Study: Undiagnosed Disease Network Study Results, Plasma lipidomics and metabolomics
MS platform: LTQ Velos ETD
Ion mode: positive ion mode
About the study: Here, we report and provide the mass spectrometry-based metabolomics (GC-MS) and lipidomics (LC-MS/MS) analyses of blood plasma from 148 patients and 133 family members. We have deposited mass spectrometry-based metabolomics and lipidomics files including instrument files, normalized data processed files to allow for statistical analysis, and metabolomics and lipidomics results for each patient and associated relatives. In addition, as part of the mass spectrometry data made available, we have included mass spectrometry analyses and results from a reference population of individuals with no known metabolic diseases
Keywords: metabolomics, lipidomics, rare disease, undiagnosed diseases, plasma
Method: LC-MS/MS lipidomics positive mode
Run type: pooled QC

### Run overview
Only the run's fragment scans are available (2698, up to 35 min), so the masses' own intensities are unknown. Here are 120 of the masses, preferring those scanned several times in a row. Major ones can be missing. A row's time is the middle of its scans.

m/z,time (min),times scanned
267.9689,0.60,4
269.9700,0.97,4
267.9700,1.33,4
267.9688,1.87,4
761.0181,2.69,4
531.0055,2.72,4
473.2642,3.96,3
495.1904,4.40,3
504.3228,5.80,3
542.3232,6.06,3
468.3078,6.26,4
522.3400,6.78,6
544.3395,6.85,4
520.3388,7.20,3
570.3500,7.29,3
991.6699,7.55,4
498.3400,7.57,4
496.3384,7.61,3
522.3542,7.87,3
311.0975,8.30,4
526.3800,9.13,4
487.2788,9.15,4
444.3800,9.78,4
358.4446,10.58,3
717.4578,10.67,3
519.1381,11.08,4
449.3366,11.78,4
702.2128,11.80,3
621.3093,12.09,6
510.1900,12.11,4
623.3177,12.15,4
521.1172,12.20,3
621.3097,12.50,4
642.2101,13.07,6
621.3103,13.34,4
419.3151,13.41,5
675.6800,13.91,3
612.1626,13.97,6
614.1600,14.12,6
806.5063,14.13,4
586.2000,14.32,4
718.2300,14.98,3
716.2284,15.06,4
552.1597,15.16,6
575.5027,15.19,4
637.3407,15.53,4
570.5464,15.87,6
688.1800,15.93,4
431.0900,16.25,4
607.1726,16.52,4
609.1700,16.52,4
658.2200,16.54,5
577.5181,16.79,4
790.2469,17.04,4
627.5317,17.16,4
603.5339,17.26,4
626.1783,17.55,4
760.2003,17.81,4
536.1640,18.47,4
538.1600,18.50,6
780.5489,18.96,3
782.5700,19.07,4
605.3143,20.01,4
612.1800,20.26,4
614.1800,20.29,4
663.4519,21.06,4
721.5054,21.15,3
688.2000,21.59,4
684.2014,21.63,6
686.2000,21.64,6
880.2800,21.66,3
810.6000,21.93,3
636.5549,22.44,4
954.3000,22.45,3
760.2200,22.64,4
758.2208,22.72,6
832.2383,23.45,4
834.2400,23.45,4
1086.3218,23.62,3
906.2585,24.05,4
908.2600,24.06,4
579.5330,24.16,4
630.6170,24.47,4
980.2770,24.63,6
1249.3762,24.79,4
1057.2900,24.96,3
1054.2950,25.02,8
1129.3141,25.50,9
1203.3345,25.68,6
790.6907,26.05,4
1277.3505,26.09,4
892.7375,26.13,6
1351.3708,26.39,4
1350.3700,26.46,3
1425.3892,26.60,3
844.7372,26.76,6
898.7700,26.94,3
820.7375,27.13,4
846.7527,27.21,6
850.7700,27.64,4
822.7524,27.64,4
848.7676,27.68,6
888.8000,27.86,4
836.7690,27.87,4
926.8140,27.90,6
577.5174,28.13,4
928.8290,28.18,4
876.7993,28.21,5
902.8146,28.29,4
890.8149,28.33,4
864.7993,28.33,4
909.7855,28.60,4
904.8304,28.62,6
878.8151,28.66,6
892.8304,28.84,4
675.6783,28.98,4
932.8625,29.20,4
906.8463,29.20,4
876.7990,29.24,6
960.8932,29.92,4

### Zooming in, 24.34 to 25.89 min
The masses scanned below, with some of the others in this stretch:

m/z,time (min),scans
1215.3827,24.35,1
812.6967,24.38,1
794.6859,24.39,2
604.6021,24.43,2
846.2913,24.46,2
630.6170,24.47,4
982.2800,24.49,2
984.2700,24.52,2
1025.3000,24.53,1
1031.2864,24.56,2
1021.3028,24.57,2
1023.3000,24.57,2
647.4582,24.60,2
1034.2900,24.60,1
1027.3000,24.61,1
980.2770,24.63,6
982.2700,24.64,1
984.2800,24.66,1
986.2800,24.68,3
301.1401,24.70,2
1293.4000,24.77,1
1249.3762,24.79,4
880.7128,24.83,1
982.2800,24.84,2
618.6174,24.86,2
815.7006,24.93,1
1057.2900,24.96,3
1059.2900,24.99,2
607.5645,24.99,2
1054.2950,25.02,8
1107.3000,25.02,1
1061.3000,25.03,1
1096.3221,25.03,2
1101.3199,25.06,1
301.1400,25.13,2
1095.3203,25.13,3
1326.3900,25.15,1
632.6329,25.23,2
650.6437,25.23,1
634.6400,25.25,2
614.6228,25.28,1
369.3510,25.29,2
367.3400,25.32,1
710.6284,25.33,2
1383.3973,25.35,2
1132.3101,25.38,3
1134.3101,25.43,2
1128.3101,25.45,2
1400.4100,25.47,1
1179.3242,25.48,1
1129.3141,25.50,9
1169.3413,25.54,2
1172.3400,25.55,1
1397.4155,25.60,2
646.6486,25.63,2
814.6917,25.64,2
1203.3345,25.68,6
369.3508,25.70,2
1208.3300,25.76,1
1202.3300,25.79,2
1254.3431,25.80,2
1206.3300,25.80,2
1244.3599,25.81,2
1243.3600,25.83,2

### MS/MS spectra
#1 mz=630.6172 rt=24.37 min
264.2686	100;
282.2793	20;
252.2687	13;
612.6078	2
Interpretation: Tentatively the lipid Cer 42:2;O2 (C42H81NO3, [M+H-H2O]+).
Peaks: 252.2687 C17H34N+; 264.2686 C18H34N+; 282.2793 C18H36NO+

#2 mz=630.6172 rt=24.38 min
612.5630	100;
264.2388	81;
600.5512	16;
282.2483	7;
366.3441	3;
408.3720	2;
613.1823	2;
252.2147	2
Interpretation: Composition C42H80NO2+; not identified further. A better scan would help confirm this. Some main peaks are unassigned, so the spectrum may be mixed.

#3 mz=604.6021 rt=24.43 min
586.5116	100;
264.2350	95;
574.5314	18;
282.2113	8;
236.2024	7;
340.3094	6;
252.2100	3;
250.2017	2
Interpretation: Likely inorganic or metal-containing ion.

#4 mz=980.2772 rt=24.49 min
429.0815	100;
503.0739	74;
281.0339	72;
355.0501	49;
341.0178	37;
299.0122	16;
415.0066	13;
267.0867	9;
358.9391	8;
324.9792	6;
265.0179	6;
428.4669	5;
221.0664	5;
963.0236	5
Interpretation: Likely siloxane background ion. A better scan would help confirm this.

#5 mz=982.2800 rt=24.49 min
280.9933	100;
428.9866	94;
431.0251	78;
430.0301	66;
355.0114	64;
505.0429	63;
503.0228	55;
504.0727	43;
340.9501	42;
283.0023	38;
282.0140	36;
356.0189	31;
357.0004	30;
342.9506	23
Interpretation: Likely siloxane background ion. A better scan would help confirm this.

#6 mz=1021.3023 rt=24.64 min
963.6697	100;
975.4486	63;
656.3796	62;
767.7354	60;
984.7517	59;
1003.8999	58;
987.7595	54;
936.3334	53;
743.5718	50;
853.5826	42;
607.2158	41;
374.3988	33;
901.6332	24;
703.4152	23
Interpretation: Best ion formula, uncertain: C47H54N2NaO22+. Another ion of the same compound would help confirm this. Some main peaks are unassigned, so the spectrum may be mixed.

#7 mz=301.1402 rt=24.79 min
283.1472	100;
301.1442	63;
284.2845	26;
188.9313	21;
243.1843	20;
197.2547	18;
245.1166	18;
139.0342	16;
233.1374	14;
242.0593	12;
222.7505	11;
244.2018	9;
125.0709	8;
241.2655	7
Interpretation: Best ion formula, uncertain: C16H22NaO4+. A better scan would help confirm this.

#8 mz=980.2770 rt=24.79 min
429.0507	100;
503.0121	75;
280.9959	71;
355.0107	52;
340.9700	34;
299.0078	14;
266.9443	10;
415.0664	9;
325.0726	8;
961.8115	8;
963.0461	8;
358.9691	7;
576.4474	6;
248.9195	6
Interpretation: C45H51NNaO22+; most likely C45H51NO22 as [M+Na]+. No structure assigned. A better scan would help confirm this.
Peaks: 415.0664 C20H15O10+; 503.0121 C12H16NaO20+

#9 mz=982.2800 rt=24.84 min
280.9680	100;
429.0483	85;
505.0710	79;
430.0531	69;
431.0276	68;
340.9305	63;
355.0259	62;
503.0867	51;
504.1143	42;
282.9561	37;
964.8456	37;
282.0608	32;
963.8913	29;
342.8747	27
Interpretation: Best ion formula, uncertain: C43H52NO25+. A better scan would help confirm this.
Peaks: 282.0608 C12H12NO7+; 430.0531 C20H14O11+•; 504.1143 C23H22NO12+

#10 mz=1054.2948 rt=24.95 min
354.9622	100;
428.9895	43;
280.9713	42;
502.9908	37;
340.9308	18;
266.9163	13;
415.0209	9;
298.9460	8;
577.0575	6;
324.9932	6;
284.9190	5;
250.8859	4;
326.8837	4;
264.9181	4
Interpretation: Likely siloxane background ion. A better scan would help confirm this.

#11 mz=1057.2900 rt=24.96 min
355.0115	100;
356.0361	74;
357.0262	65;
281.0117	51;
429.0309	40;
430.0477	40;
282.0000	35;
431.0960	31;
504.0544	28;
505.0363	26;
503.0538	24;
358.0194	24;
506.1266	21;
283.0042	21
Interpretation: Likely siloxane background ion. A better scan would help confirm this.

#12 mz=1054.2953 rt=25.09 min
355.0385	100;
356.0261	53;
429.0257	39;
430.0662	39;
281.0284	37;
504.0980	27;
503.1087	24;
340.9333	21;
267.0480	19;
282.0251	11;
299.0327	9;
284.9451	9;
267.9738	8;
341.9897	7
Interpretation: Likely siloxane background ion. A better scan would help confirm this.

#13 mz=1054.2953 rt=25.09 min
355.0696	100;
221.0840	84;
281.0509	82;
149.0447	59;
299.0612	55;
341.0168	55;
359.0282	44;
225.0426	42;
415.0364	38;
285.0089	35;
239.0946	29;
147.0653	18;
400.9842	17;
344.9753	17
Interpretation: Small ions: 149.0447 C5H9O5+, 147.0653 C6H11O4+. Formula: undetermined. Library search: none.

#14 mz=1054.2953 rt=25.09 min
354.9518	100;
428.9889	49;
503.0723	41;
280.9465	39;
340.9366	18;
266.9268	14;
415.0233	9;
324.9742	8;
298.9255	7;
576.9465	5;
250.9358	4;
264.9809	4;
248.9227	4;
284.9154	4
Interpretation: Likely siloxane background ion. A better scan would help confirm this.

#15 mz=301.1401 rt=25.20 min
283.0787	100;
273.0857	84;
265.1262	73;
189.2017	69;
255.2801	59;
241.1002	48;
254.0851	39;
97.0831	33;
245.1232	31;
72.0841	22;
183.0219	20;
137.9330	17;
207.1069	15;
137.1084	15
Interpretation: Best ion formula, uncertain: C16H22NaO4+. A better scan would help confirm this.

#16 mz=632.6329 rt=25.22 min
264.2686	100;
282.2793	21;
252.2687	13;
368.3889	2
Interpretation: [M+H-H2O]+ of Cer 18:1;O2/24:0, C42H83NO3 (rule-based lipid annotation).
Peaks: 252.2687 C17H34N+; 264.2686 C18H34N+; 282.2793 C18H36NO+

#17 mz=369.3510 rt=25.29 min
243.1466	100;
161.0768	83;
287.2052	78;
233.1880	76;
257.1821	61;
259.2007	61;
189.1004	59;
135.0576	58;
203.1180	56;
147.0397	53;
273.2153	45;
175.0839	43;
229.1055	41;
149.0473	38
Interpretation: Composition C27H45+; not identified further. A better scan would help confirm this. Some main peaks are unassigned, so the spectrum may be mixed.

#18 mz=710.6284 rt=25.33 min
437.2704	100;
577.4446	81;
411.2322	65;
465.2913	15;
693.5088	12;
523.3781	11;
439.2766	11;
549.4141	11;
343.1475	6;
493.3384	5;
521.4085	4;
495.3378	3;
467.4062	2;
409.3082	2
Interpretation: Composition C43H84NO6+; not identified further. A better scan would help confirm this. Some main peaks are unassigned, so the spectrum may be mixed.

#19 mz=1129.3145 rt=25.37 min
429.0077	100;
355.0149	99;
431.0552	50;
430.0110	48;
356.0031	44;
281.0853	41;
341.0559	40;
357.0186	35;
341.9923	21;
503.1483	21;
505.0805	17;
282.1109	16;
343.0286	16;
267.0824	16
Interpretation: Likely siloxane background ion. A better scan would help confirm this.

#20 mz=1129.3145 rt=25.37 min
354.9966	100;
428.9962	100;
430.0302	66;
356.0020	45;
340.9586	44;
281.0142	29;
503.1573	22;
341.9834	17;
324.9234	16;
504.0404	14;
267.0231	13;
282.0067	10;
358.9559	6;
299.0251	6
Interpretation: Likely siloxane background ion. A better scan would help confirm this.

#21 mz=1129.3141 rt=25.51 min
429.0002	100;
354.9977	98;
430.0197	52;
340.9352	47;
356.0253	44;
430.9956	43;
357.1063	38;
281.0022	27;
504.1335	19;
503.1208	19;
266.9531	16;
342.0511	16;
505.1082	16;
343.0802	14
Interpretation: Likely siloxane background ion. A better scan would help confirm this.

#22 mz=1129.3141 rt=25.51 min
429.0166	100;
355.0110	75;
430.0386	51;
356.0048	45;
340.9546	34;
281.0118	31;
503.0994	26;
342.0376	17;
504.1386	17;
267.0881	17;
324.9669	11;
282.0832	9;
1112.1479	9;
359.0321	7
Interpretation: Likely siloxane background ion. A better scan would help confirm this.

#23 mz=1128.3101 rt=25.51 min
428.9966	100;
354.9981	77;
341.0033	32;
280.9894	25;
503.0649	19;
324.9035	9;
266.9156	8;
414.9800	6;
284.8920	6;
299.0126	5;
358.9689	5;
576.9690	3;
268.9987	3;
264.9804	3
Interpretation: Likely siloxane background ion. A better scan would help confirm this.

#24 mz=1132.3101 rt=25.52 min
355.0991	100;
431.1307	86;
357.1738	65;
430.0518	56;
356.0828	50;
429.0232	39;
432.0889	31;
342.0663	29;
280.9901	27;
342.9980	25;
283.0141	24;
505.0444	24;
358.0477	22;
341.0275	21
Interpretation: Likely siloxane background ion. A better scan would help confirm this.

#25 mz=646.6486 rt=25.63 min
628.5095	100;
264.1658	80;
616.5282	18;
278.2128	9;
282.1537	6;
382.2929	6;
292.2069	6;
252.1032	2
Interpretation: Composition C43H84NO2+; not identified further. A better scan would help confirm this. Some main peaks are unassigned, so the spectrum may be mixed.

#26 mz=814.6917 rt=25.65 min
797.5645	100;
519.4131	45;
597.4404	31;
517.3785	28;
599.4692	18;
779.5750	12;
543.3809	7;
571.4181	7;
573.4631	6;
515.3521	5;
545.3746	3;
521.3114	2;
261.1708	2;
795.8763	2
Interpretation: Composition C51H92NO6+; not identified further. A better scan would help confirm this. Some main peaks are unassigned, so the spectrum may be mixed.

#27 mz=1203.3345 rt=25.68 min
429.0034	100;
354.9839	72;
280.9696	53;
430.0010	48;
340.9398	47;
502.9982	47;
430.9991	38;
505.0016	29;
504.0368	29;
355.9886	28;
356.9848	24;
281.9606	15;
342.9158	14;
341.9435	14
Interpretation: Likely siloxane background ion. A better scan would help confirm this.

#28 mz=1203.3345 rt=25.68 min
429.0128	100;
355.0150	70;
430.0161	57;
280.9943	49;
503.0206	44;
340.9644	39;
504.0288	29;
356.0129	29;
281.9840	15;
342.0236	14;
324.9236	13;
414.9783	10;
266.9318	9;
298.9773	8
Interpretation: Likely siloxane background ion. A better scan would help confirm this.

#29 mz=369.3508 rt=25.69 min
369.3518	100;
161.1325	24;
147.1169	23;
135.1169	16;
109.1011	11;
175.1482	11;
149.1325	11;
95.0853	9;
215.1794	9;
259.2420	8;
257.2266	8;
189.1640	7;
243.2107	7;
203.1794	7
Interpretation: Composition C27H45+; not identified further.
Peaks: 95.0853 C7H11+; 109.1011 C8H13+; 135.1169 C10H15+; 147.1169 C11H15+; 149.1325 C11H17+; 161.1325 C12H17+; 175.1482 C13H19+; 189.1640 C14H21+; 203.1794 C15H23+; 215.1794 C16H23+; 243.2107 C18H27+; 257.2266 C19H29+; 259.2420 C19H31+; 369.3518 C27H45+ precursor

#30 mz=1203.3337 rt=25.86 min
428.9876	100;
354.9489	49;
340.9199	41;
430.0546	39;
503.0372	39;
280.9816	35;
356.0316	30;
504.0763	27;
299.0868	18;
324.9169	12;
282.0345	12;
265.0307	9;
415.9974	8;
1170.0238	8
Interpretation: Likely siloxane background ion. A better scan would help confirm this.

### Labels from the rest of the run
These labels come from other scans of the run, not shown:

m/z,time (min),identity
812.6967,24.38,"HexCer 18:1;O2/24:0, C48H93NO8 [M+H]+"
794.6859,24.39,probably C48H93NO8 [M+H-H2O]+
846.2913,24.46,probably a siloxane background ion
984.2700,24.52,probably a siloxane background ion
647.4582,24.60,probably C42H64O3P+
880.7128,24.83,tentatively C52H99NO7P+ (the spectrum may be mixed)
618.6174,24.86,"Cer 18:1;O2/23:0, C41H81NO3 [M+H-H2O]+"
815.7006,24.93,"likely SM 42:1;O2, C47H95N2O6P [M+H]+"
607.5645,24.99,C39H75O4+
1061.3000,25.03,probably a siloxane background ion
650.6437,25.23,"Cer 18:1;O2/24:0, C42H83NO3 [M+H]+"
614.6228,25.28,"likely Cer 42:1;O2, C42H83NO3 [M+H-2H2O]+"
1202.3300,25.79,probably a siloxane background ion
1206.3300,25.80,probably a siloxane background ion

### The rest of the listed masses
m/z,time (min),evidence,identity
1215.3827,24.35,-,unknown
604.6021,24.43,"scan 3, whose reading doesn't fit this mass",unknown
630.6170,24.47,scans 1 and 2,"tentatively Cer 42:2;O2, C42H81NO3 [M+H-H2O]+"
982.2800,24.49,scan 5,probably a siloxane background ion
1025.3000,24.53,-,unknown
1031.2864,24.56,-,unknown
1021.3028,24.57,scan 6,tentatively C47H54N2NaO22+ (the spectrum may be mixed)
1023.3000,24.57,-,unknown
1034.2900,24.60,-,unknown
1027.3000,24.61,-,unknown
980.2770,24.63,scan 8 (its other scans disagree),probably C45H51NO22 [M+Na]+
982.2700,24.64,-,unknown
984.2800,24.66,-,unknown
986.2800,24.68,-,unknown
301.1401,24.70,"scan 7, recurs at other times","tentatively C16H22NaO4+ (perhaps background, or a peak's tail)"
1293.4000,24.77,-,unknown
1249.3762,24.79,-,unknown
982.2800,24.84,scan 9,tentatively C43H52NO25+
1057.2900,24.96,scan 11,probably a siloxane background ion
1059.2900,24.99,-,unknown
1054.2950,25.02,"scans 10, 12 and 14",probably a siloxane background ion
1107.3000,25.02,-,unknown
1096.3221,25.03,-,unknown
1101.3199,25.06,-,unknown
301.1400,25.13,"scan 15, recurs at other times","tentatively C16H22NaO4+ (perhaps background, or a peak's tail)"
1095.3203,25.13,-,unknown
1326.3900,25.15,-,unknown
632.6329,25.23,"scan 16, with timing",probably [M+H-H2O]+ of the molecule that gives 650.6437 (Cer 18:1;O2/24:0)
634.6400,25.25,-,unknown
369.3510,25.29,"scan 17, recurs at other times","probably C27H45+ (the spectrum may be mixed) (perhaps background, or a peak's tail)"
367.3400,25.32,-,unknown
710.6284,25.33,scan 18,probably C43H84NO6+ (the spectrum may be mixed)
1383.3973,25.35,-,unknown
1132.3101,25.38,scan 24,probably a siloxane background ion
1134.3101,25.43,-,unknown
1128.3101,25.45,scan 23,probably a siloxane background ion
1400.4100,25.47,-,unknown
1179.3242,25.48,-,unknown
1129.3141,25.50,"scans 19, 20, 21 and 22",probably a siloxane background ion
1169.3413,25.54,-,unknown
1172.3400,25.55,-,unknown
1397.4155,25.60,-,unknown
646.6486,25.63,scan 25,probably C43H84NO2+ (the spectrum may be mixed)
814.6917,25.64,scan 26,probably C51H92NO6+ (the spectrum may be mixed)
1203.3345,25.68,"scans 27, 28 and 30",probably a siloxane background ion
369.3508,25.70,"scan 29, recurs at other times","C27H45+ (perhaps background, or a peak's tail)"
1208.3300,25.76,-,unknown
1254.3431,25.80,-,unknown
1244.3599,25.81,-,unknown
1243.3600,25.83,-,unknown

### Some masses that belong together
- At 25.23 min, 2 masses probably come from one molecule, Cer 18:1;O2/24:0 (C42H83NO3): 650.6437 [M+H]+ and 632.6329 [M+H-H2O]+.